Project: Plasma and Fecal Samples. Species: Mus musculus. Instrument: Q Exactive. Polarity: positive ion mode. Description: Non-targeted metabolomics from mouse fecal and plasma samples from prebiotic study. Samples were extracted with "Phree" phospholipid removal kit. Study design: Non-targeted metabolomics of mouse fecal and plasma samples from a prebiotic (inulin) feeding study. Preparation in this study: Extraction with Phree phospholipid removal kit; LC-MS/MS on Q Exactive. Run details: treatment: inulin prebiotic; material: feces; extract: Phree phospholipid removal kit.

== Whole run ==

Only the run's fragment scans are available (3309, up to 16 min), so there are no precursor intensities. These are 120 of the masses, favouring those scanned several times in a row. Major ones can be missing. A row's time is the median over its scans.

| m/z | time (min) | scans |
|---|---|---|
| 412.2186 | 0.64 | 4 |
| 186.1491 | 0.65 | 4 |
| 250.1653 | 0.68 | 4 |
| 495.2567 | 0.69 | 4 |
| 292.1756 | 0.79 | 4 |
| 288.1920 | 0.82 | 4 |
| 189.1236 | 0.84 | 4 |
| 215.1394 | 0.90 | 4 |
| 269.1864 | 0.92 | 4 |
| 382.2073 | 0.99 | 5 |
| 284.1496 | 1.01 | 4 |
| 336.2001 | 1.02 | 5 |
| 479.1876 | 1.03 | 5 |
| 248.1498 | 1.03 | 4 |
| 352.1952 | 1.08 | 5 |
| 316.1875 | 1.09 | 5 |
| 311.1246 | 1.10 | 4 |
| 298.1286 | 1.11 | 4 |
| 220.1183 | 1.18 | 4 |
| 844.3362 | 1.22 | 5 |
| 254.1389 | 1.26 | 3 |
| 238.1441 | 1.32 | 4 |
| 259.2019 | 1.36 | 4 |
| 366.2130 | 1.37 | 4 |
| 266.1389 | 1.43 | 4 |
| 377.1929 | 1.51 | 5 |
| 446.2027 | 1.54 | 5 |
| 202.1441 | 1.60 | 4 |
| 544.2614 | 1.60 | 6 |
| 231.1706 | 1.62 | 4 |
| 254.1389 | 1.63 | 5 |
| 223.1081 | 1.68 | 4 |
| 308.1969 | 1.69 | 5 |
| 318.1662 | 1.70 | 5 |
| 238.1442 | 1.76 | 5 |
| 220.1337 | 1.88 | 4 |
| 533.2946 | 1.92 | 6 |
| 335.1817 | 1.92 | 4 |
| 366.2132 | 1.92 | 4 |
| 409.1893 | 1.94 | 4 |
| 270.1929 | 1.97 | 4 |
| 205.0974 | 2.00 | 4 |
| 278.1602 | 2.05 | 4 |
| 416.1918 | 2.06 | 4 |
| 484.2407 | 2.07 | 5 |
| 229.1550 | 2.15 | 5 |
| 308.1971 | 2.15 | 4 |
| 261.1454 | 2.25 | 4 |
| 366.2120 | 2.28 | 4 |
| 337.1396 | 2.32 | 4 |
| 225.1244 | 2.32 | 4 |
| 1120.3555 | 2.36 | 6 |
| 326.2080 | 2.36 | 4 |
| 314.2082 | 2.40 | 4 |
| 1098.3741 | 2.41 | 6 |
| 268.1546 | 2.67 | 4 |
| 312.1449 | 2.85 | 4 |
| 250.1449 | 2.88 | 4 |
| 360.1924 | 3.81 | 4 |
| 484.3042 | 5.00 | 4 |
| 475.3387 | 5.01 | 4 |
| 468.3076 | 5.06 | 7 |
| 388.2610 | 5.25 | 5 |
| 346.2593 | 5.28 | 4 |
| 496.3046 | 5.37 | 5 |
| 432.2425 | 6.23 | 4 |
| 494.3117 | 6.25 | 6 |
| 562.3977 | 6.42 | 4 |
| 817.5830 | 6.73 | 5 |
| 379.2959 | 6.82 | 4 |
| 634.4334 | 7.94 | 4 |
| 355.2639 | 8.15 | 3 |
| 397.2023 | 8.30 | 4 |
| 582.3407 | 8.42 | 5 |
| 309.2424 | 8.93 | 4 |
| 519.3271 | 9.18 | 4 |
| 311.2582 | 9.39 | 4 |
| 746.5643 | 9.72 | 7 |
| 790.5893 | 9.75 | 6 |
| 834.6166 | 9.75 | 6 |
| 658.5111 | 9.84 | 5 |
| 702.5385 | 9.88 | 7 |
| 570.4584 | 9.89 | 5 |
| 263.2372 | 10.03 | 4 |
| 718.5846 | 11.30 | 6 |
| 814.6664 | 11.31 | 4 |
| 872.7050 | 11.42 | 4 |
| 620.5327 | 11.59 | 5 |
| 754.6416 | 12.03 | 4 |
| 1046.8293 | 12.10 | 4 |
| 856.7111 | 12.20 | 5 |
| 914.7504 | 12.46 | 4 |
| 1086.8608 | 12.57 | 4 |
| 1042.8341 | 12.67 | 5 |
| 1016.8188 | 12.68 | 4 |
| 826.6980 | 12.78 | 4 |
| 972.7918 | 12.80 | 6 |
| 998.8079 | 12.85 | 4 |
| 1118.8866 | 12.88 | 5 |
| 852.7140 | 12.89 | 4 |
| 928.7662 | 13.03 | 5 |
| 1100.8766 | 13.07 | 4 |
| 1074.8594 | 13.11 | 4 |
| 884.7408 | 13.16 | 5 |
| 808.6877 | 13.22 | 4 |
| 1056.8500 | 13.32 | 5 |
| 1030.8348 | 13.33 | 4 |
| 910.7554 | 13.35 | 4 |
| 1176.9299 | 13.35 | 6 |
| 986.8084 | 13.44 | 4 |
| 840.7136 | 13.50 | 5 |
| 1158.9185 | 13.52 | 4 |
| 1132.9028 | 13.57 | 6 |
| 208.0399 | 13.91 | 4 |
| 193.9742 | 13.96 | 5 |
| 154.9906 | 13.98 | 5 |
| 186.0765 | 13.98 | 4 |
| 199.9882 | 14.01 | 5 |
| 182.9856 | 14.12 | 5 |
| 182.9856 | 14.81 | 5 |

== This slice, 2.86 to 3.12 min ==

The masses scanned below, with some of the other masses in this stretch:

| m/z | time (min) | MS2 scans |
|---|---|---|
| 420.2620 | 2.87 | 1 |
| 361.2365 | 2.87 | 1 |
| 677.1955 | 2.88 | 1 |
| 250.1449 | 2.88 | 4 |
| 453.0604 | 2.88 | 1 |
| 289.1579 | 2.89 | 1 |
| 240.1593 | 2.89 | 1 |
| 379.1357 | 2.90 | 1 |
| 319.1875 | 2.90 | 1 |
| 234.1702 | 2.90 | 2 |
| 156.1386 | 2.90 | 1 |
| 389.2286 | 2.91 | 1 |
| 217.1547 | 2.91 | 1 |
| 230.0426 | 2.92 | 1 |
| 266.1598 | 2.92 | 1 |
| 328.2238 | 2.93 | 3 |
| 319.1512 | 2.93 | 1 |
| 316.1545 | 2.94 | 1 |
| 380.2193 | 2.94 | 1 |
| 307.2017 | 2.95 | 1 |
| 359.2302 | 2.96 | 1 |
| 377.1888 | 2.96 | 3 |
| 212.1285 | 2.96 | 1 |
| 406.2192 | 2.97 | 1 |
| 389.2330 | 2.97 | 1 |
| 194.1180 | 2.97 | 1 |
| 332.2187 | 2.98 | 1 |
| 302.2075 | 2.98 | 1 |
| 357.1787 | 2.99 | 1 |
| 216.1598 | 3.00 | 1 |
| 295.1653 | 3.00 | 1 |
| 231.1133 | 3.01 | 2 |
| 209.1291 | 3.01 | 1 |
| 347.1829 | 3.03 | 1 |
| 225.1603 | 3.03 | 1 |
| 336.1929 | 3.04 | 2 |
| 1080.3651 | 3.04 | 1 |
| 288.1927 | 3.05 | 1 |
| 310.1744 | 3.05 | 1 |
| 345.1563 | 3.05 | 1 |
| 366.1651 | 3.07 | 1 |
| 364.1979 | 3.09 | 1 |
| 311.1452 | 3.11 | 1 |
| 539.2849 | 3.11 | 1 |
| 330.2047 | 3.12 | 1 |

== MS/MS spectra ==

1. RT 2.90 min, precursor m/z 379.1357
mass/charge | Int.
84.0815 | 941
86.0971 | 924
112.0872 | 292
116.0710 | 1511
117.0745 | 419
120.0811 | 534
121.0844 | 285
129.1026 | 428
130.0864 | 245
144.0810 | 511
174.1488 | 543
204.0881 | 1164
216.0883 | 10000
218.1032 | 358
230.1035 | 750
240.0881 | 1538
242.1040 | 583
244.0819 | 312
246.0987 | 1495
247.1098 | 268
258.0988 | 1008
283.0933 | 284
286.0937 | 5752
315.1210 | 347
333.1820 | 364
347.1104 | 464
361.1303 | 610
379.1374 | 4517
Likely formula C15H18N6O6 ([M+H]+, ion C15H19N6O6+).
Assigned peaks: 379.1374 = C15H19N6O6+ precursor; 347.1104 = C14H15N6O5+ (loss of CH4O); 286.0937 = C13H12N5O3+ (loss of C2H7NO3); 216.0883 = C10H10N5O+ (loss of C5H9NO5); 144.0810 = C10H10N+; 129.1026 = C6H13N2O+; 120.0811 = C8H10N+; 116.0710 = C5H10NO2+; 86.0971 = C5H12N+; 84.0815 = C5H10N+
Structure candidates for C15H18N6O6 [M+H]+, most likely first: COC(=O)NC(C(=O)O)C(O)Cc1c(C)nc2n(C)c3nc[nH]c3c(=O)n12 (in silico): 0.22; other: 0.78

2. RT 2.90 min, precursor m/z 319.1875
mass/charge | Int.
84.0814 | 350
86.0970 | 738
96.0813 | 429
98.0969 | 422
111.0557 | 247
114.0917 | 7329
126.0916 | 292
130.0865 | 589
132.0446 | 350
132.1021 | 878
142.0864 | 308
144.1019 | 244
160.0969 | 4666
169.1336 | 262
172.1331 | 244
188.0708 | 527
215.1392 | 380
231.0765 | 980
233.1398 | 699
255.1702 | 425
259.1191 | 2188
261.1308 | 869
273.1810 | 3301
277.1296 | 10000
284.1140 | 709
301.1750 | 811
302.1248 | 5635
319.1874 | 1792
Low-mass fragments fit 132.1021 C6H14NO2+, 130.0865 C6H12NO2+, 114.0917 C6H12NO+, 86.0970 C5H12N+.

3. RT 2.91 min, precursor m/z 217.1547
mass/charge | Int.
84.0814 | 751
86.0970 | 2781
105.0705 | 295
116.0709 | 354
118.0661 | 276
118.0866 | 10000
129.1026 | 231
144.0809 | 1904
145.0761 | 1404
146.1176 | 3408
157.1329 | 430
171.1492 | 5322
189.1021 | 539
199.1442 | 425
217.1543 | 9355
Likely formula C10H20N2O3 ([M+H]+, ion C10H21N2O3+).
Assigned peaks: 217.1543 = C10H21N2O3+ precursor; 199.1442 = C10H19N2O2+ (loss of H2O); 171.1492 = C9H19N2O+ (loss of CH2O2); 157.1329 = C8H17N2O+ (loss of C2H4O2); 146.1176 = C7H16NO2+ (loss of C3H5NO); 118.0866 = C5H12NO2+ (loss of C5H9NO); 86.0970 = C5H12N+ (loss of C5H9NO3); 84.0814 = C5H10N+ (loss of C5H11NO3)

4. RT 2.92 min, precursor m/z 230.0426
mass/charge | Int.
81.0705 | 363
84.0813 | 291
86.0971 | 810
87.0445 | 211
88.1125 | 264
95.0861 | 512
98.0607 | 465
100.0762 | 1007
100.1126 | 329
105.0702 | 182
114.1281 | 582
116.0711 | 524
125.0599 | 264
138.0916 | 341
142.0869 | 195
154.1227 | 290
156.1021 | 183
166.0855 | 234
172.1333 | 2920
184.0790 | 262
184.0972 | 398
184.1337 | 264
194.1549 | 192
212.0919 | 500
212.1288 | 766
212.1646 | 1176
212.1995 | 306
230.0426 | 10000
The ion is C10H9NNaO4+. This ion alone may not settle the call.

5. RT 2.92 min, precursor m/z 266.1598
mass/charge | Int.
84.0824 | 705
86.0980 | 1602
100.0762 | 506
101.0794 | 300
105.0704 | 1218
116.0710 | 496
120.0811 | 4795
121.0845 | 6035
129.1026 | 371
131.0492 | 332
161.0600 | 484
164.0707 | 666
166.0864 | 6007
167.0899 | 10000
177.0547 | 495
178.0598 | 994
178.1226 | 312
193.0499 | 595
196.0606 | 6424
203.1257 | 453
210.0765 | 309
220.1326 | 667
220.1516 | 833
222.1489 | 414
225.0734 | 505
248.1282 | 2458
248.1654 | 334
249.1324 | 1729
Low-mass fragments fit 105.0704 C8H9+, 100.0762 C5H10NO+.

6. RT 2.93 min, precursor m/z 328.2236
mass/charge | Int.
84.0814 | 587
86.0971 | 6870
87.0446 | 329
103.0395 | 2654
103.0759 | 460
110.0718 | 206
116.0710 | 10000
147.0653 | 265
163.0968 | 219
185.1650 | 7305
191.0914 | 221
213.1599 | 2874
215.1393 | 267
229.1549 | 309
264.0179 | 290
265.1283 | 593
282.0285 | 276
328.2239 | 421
Likely formula C16H29N3O4 ([M+H]+, ion C16H30N3O4+).
Assigned peaks: 328.2239 = C16H30N3O4+ precursor; 213.1599 = C11H21N2O2+ (loss of C5H9NO2); 185.1650 = C10H21N2O+ (loss of C6H9NO3); 116.0710 = C5H10NO2+; 103.0759 = C5H11O2+; 103.0395 = C4H7O3+; 86.0971 = C5H12N+; 84.0814 = C5H10N+
Structure candidates for C16H29N3O4 [M+H]+, most likely first: Ile-Val-Pro, CCC(C)C(N)C(=O)NC(C(=O)N1CCCC1C(=O)O)C(C)C: 0.10; Val-Ile-Pro, CCC(C)C(NC(=O)C(N)C(C)C)C(=O)N1CCCC1C(=O)O: 0.08; Leu-Val-Pro, CC(C)CC(N)C(=O)NC(C(=O)N1CCCC1C(=O)O)C(C)C: 0.06; Val-Leu-Pro, CC(C)CC(NC(=O)C(N)C(C)C)C(=O)N1CCCC1C(=O)O: 0.04; other: 0.72

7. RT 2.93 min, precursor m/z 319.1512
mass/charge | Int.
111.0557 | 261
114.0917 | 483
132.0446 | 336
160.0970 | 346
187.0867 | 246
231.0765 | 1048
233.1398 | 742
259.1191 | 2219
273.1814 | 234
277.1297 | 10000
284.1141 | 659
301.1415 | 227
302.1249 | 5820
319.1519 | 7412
Ion formula probably C14H19N6O3+.
Assigned peaks: 319.1519 = C14H19N6O3+ precursor; 302.1249 = C14H16N5O3+ (loss of NH3); 284.1141 = C14H14N5O2+ (loss of H2O + NH3); 277.1297 = C13H17N4O3+ (loss of CH2N2); 259.1191 = C13H15N4O2+ (loss of CH4N2O); 233.1398 = C12H17N4O+ (loss of C2H2N2O2); 231.0765 = C12H11N2O3+ (loss of C2H8N4); 114.0917 = C6H12NO+

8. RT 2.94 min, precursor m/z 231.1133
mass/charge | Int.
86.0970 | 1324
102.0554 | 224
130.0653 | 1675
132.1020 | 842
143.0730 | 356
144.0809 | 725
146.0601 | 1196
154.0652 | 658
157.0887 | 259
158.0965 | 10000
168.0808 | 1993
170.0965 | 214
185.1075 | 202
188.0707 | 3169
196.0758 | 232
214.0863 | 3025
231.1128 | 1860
Neutral formula C13H14N2O2 ([M+H]+); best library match Tetrahydroharman-3-carboxylic acid, SMILES CC1NC(C(=O)O)Cc2c1[nH]c1ccccc21.
Assigned peaks: 231.1128 = C13H15N2O2+ precursor; 214.0863 = C13H12NO2+ (loss of NH3); 196.0758 = C13H10NO+ (loss of H2O + NH3); 188.0707 = C11H10NO2+ (loss of C2H5N); 185.1075 = C12H13N2+ (loss of CH2O2); 170.0965 = C12H12N+ (loss of CH3NO2); 168.0808 = C12H10N+ (loss of CH5NO2); 158.0965 = C11H12N+ (loss of C2H3NO2); 154.0652 = C11H8N+ (loss of C2H7NO2); 146.0601 = C9H8NO+ (loss of C4H7NO); 144.0809 = C10H10N+ (loss of C3H5NO2); 130.0653 = C9H8N+ indolylmethyl (quinolinium); 102.0554 = C4H8NO2+ (loss of C9H7N)

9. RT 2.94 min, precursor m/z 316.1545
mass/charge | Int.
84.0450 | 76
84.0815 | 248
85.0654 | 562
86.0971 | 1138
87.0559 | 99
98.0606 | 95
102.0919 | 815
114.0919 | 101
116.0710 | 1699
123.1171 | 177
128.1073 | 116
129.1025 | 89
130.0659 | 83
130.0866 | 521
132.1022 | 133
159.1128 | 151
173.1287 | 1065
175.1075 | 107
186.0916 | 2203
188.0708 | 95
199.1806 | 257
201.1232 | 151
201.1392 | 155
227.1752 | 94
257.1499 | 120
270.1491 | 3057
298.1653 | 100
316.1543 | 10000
Likely formula C18H21NO4 ([M+H]+, ion C18H22NO4+).
Assigned peaks: 316.1543 = C18H22NO4+ precursor; 270.1491 = C17H20NO2+ (loss of CH2O2); 186.0916 = C12H12NO+ (loss of C6H10O3); 132.1022 = C6H14NO2+ (loss of C12H8O2); 130.0866 = C6H12NO2+ (loss of C12H10O2); 123.1171 = C9H15+ (loss of C9H7NO4); 116.0710 = C5H10NO2+; 102.0919 = C5H12NO+; 86.0971 = C5H12N+; 85.0654 = C5H9O+; 84.0815 = C5H10N+

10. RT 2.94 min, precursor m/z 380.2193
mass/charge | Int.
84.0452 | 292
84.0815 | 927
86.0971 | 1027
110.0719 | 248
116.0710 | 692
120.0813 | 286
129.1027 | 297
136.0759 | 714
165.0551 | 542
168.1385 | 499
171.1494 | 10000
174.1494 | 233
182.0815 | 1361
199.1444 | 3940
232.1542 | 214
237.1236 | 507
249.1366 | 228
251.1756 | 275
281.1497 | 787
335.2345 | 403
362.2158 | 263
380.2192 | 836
[M+H]+ of C19H29N3O5; a weak lead is Val-Val-Tyr, CC(C)C(N)C(=O)NC(C(=O)NC(Cc1ccc(O)cc1)C(=O)O)C(C)C or something close to it.
Assigned peaks: 380.2192 = C19H30N3O5+ precursor; 281.1497 = C14H21N2O4+ (loss of C5H9NO); 237.1236 = C12H17N2O3+ (loss of C7H13NO2); 199.1444 = C10H19N2O2+ (loss of C9H11NO3); 182.0815 = C9H12NO3+ (loss of C10H18N2O2); 171.1494 = C9H19N2O+; 168.1385 = C10H18NO+; 165.0551 = C9H9O3+; 136.0759 = C8H10NO+; 116.0710 = C5H10NO2+; 86.0971 = C5H12N+; 84.0815 = C5H10N+

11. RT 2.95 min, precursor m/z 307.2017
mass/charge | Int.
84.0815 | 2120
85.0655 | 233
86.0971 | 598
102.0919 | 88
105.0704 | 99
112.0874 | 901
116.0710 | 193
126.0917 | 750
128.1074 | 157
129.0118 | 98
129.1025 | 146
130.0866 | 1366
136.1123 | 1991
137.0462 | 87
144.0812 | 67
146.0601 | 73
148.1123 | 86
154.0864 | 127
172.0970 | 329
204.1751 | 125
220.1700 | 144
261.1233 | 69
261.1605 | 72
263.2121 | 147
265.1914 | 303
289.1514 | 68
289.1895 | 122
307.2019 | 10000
Likely formula C17H26N2O3 ([M+H]+, ion C17H27N2O3+).
Assigned peaks: 307.2019 = C17H27N2O3+ precursor; 265.1914 = C15H25N2O2+ (loss of C2H2O); 263.2121 = C16H27N2O+ (loss of CO2); 220.1700 = C14H22NO+ (loss of C3H5NO2); 204.1751 = C14H22N+ (loss of C3H5NO3); 172.0970 = C8H14NO3+ (loss of C9H13N); 154.0864 = C8H12NO2+ (loss of C9H15NO); 148.1123 = C10H14N+ (loss of C7H13NO3); 136.1123 = C9H14N+ (loss of C8H13NO3); 130.0866 = C6H12NO2+ (loss of C11H15NO); 129.1025 = C6H13N2O+ (loss of C11H14O2); 128.1074 = C7H14NO+ (loss of C10H13NO2); 126.0917 = C7H12NO+ (loss of C10H15NO2); 116.0710 = C5H10NO2+ (loss of C12H17NO); 105.0704 = C8H9+; 102.0919 = C5H12NO+; 86.0971 = C5H12N+; 85.0655 = C5H9O+; 84.0815 = C5H10N+
Structure candidates for C17H26N2O3 [M+H]+, most likely first: CC(=O)NC(CCCCNCCCc1ccccc1)C(=O)O (in silico): 0.19; other: 0.81

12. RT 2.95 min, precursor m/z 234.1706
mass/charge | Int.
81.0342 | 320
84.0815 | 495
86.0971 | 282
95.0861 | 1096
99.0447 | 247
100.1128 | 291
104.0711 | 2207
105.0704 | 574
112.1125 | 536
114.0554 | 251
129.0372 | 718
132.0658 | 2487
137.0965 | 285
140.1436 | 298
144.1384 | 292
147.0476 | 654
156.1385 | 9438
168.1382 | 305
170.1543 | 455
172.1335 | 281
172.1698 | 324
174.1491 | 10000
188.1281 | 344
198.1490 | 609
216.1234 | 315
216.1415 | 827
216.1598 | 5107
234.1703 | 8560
Likely formula C11H23NO4 ([M+H]+, ion C11H24NO4+).
Assigned peaks: 234.1703 = C11H24NO4+ precursor; 216.1598 = C11H22NO3+ (loss of H2O); 198.1490 = C11H20NO2+ (loss of 2 H2O); 174.1491 = C9H20NO2+ (loss of C2H4O2); 170.1543 = C10H20NO+ (loss of CH2O2 + H2O); 156.1385 = C9H18NO+ (loss of C2H6O3); 132.0658 = C5H10NO3+ (loss of C6H14O); 112.1125 = C7H14N+ (loss of C4H10O4); 105.0704 = C8H9+; 104.0711 = C4H10NO2+ (loss of C7H14O2); 95.0861 = C7H11+; 84.0815 = C5H10N+ (loss of C6H14O4)
Structure candidates for C11H23NO4 [M+H]+, most likely first: CCCCCC(O)C(CC(=O)O)NCCO (in silico): 0.10; other: 0.90

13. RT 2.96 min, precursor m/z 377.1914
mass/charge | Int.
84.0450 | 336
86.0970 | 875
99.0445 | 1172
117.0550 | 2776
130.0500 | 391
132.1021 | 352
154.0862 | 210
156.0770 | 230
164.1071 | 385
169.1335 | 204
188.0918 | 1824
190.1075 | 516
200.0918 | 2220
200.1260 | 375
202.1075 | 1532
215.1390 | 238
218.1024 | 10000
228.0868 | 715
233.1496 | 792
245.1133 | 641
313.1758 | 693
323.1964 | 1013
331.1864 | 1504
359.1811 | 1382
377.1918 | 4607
Likely formula C16H28N2O8 ([M+H]+, ion C16H29N2O8+).
Assigned peaks: 377.1918 = C16H29N2O8+ precursor; 359.1811 = C16H27N2O7+ (loss of H2O); 331.1864 = C15H27N2O6+ (loss of CH2O2); 313.1758 = C15H25N2O5+ (loss of CH2O2 + H2O); 245.1133 = C10H17N2O5+ (loss of C6H12O3); 233.1496 = C10H21N2O4+ (loss of C6H8O4); 228.0868 = C10H14NO5+ (loss of C6H15NO3); 218.1024 = C9H16NO5+ (loss of C7H13NO3); 202.1075 = C9H16NO4+ (loss of C7H13NO4); 200.0918 = C9H14NO4+ (loss of C7H15NO4); 190.1075 = C8H16NO4+ (loss of C8H13NO4); 188.0918 = C8H14NO4+ (loss of C8H15NO4); 117.0550 = C5H9O3+; 99.0445 = C5H7O2+; 86.0970 = C5H12N+

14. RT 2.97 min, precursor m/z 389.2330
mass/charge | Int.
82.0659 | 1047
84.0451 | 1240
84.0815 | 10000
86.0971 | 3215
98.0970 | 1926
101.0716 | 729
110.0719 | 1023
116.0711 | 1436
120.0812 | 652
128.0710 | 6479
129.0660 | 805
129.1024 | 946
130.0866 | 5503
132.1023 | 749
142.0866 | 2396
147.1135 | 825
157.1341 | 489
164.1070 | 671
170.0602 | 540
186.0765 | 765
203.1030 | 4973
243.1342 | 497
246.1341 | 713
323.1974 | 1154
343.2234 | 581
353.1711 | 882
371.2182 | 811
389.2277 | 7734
Low-mass fragments fit 147.1135 C6H15N2O2+, 142.0866 C7H12NO2+, 132.1023 C6H14NO2+, 130.0866 C6H12NO2+, 129.1024 C6H13N2O+, 129.0660 C5H9N2O2+, 128.0710 C6H10NO2+, 120.0812 C8H10N+, 116.0711 C5H10NO2+, 101.0716 C4H9N2O+, 98.0970 C6H12N+, 86.0971 C5H12N+, 84.0815 C5H10N+, 84.0451 C4H6NO+, 82.0659 C5H8N+. Often a marker: 86.0971 (leucine or isoleucine immonium), 84.0815 (lysine or pipecolate immonium); isomers are possible.

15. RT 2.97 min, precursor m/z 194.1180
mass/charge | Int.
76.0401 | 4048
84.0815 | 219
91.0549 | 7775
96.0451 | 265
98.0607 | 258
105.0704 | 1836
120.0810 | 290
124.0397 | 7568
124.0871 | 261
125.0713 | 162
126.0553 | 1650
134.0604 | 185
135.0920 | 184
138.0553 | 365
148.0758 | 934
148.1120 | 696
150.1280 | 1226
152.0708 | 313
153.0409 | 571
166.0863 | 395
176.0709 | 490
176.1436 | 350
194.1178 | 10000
The ion is C11H16NO2+. Likely class: Pyridines and derivatives.
Assigned peaks: 194.1178 = C11H16NO2+ precursor; 166.0863 = C9H12NO2+ (loss of C2H4); 152.0708 = C8H10NO2+ (loss of C3H6); 150.1280 = C10H16N+ (loss of CO2); 148.1120 = C10H14N+ (loss of CH2O2); 148.0758 = C9H10NO+ (loss of C2H6O); 138.0553 = C7H8NO2+ (loss of C4H8); 126.0553 = C6H8NO2+ (loss of C5H8); 124.0397 = C6H6NO2+ (loss of C5H10); 105.0704 = C8H9+ (loss of C3H7NO2); 91.0549 = C7H7+ (loss of C4H9NO2); 76.0401 = C2H6NO2+ (loss of C9H10)

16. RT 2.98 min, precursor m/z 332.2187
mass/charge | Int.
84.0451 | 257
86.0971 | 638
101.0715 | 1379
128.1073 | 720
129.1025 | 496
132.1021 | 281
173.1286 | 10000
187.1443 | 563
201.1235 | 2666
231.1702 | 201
Likely formula C15H29N3O5 ([M+H]+, ion C15H30N3O5+).
Assigned peaks: 201.1235 = C9H17N2O3+ (loss of C6H13NO2); 187.1443 = C9H19N2O2+ (loss of C6H11NO3); 173.1286 = C8H17N2O2+ (loss of C7H13NO3); 129.1025 = C6H13N2O+; 128.1073 = C7H14NO+; 101.0715 = C4H9N2O+; 86.0971 = C5H12N+
Structure candidates for C15H29N3O5 [M+H]+, most likely first: Thr-Val-Leu, CC(C)CC(NC(=O)C(NC(=O)C(N)C(C)O)C(C)C)C(=O)O: 0.21; Thr-Val-Ile, CCC(C)C(NC(=O)C(NC(=O)C(N)C(C)O)C(C)C)C(=O)O: 0.09; other: 0.70

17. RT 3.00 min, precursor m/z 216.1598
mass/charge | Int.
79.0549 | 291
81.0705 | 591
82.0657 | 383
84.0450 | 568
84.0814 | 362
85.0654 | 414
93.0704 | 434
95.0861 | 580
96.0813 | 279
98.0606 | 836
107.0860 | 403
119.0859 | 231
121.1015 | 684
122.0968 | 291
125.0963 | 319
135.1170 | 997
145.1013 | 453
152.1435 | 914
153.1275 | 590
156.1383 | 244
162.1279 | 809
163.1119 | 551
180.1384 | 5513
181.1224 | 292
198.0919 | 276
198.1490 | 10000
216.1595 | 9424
The ion is C11H22NO3+.
Assigned peaks: 216.1595 = C11H22NO3+ precursor; 198.1490 = C11H20NO2+ (loss of H2O); 180.1384 = C11H18NO+ (loss of 2 H2O); 163.1119 = C11H15O+ (loss of 2 H2O + NH3); 162.1279 = C11H16N+ (loss of 3 H2O); 153.1275 = C10H17O+ (loss of CH5NO2); 152.1435 = C10H18N+ (loss of CH2O2 + H2O); 145.1013 = C11H13+; 135.1170 = C10H15+; 121.1015 = C9H13+; 107.0860 = C8H11+; 98.0606 = C5H8NO+ (loss of C6H14O2); 95.0861 = C7H11+ (loss of C4H11NO3); 93.0704 = C7H9+; 85.0654 = C5H9O+ (loss of C6H13NO2); 84.0450 = C4H6NO+ (loss of C7H16O2); 81.0705 = C6H9+ (loss of C5H13NO3)

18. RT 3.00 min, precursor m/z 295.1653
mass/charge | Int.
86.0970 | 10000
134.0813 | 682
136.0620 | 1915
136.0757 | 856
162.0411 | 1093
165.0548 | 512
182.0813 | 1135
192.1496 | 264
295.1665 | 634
[M+H]+ of C15H22N2O4; probably H-Leu-Tyr-OH, CC(C)CC(N)C(=O)NC(Cc1ccc(O)cc1)C(=O)O or a near isomer.
Assigned peaks: 295.1665 = C15H23N2O4+ precursor; 182.0813 = C9H12NO3+ (loss of C6H11NO); 165.0548 = C9H9O3+ (loss of C6H14N2O); 136.0757 = C8H10NO+ (loss of C7H13NO3); 134.0813 = C5H12NO3+ (loss of C10H11NO); 86.0970 = C5H12N+
Structure candidates for C15H22N2O4 [M+H]+, most likely first: H-Leu-Tyr-OH, CC(C)CC(N)C(=O)NC(Cc1ccc(O)cc1)C(=O)O: 0.40; Ile-Tyr, CCC(C)C(N)C(=O)NC(Cc1ccc(O)cc1)C(=O)O: 0.11; other: 0.49

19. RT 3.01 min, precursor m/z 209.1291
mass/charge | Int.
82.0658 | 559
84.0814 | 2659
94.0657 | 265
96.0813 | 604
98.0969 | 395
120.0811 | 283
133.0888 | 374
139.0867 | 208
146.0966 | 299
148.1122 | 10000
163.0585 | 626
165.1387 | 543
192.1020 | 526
The ion is C11H17N2O2+.
Assigned peaks: 192.1020 = C11H14NO2+ (loss of NH3); 165.1387 = C10H17N2+ (loss of CO2); 148.1122 = C10H14N+ (loss of CH3NO2); 96.0813 = C6H10N+ (loss of C5H7NO2); 84.0814 = C5H10N+ (loss of C6H7NO2); 82.0658 = C5H8N+ (loss of C6H9NO2)

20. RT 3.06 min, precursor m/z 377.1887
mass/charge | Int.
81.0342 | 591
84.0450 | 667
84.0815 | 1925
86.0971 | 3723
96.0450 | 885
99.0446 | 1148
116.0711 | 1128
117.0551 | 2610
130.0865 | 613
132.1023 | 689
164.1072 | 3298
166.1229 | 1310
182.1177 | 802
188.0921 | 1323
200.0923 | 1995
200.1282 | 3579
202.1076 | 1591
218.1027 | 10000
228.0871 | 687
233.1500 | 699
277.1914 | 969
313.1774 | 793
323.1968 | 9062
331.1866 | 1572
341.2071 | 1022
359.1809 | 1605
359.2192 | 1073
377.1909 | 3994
Low-mass fragments fit 166.1229 C10H16NO+, 164.1072 C10H14NO+, 132.1023 C6H14NO2+, 130.0865 C6H12NO2+, 117.0551 C5H9O3+, 116.0711 C5H10NO2+, 99.0446 C5H7O2+, 96.0450 C5H6NO+, 86.0971 C5H12N+, 84.0815 C5H10N+, 84.0450 C4H6NO+, 81.0342 C5H5O+. Often a marker: 86.0971 (leucine or isoleucine immonium), 84.0815 (lysine or pipecolate immonium); isomers are possible.

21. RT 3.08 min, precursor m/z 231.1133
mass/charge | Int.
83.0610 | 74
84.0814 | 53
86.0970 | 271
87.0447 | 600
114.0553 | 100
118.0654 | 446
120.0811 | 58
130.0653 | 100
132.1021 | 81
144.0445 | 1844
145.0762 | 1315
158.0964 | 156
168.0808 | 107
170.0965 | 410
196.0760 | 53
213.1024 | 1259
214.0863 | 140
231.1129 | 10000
Likely formula C13H14N2O2 ([M+H]+, ion C13H15N2O2+). Likely class: Indoles and derivatives.
Assigned peaks: 231.1129 = C13H15N2O2+ precursor; 214.0863 = C13H12NO2+ (loss of NH3); 213.1024 = C13H13N2O+ (loss of H2O); 170.0965 = C12H12N+ (loss of CH3NO2); 168.0808 = C12H10N+ (loss of CH5NO2); 158.0964 = C11H12N+ (loss of C2H3NO2); 145.0762 = C9H9N2+ (loss of C4H6O2); 144.0445 = C9H6NO+ (loss of C4H9NO); 130.0653 = C9H8N+ (loss of C4H7NO2); 118.0654 = C8H8N+ (loss of C5H7NO2); 114.0553 = C5H8NO2+ (loss of C8H7N); 87.0447 = C4H7O2+ (loss of C9H8N2)

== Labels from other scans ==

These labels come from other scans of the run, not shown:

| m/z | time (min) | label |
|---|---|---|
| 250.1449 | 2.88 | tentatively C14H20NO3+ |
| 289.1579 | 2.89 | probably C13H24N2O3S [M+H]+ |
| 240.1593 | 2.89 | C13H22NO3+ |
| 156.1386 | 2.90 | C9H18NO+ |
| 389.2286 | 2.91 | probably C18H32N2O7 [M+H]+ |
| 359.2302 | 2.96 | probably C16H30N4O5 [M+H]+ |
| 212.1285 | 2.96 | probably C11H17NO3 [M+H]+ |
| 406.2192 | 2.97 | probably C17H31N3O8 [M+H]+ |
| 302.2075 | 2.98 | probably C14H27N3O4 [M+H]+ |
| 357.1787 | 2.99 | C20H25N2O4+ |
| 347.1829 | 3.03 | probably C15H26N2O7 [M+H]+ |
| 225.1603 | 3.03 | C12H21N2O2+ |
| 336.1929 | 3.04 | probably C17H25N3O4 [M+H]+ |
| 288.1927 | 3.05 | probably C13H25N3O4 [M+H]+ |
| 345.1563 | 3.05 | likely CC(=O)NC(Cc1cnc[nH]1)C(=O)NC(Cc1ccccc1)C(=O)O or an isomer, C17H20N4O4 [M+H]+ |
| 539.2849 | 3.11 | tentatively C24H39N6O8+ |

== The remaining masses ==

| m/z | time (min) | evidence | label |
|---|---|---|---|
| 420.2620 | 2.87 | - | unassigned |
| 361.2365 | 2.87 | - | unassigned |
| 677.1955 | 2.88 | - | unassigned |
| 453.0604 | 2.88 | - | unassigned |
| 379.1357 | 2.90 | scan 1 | probably C15H18N6O6 [M+H]+ |
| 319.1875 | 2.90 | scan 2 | unassigned |
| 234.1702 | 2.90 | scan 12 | probably C11H23NO4 [M+H]+ |
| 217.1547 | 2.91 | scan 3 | probably C10H20N2O3 [M+H]+ |
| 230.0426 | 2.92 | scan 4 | probably C10H9NNaO4+ |
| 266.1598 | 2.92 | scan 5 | unassigned |
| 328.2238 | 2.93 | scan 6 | probably C16H29N3O4 [M+H]+ |
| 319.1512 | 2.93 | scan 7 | tentatively C14H19N6O3+ |
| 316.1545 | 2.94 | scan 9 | probably C18H21NO4 [M+H]+ |
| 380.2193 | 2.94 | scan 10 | tentatively Val-Val-Tyr or an isomer, C19H29N3O5 [M+H]+ |
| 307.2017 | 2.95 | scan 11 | probably C17H26N2O3 [M+H]+ |
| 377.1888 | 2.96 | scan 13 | probably C16H28N2O8 [M+H]+ |
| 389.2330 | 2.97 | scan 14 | unassigned |
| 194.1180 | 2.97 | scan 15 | C11H16NO2+ |
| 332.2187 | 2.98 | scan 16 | probably C15H29N3O5 [M+H]+ |
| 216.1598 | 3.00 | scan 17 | C11H22NO3+ |
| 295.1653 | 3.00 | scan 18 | likely H-Leu-Tyr-OH or an isomer, C15H22N2O4 [M+H]+ |
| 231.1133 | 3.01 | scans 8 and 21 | putatively Tetrahydroharman-3-carboxylic acid, C13H14N2O2 [M+H]+ |
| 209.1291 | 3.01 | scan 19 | C11H17N2O2+ |
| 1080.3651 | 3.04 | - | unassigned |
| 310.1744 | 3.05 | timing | probably [M+Na]+ of the molecule that gives 288.1927 (C13H25N3O4) |
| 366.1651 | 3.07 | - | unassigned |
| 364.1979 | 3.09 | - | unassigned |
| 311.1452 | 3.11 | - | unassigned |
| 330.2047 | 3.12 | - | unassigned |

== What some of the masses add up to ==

- At 3.05 min, 2 masses probably come from one molecule, C13H25N3O4: 288.1927 [M+H]+ and 310.1744 [M+Na]+.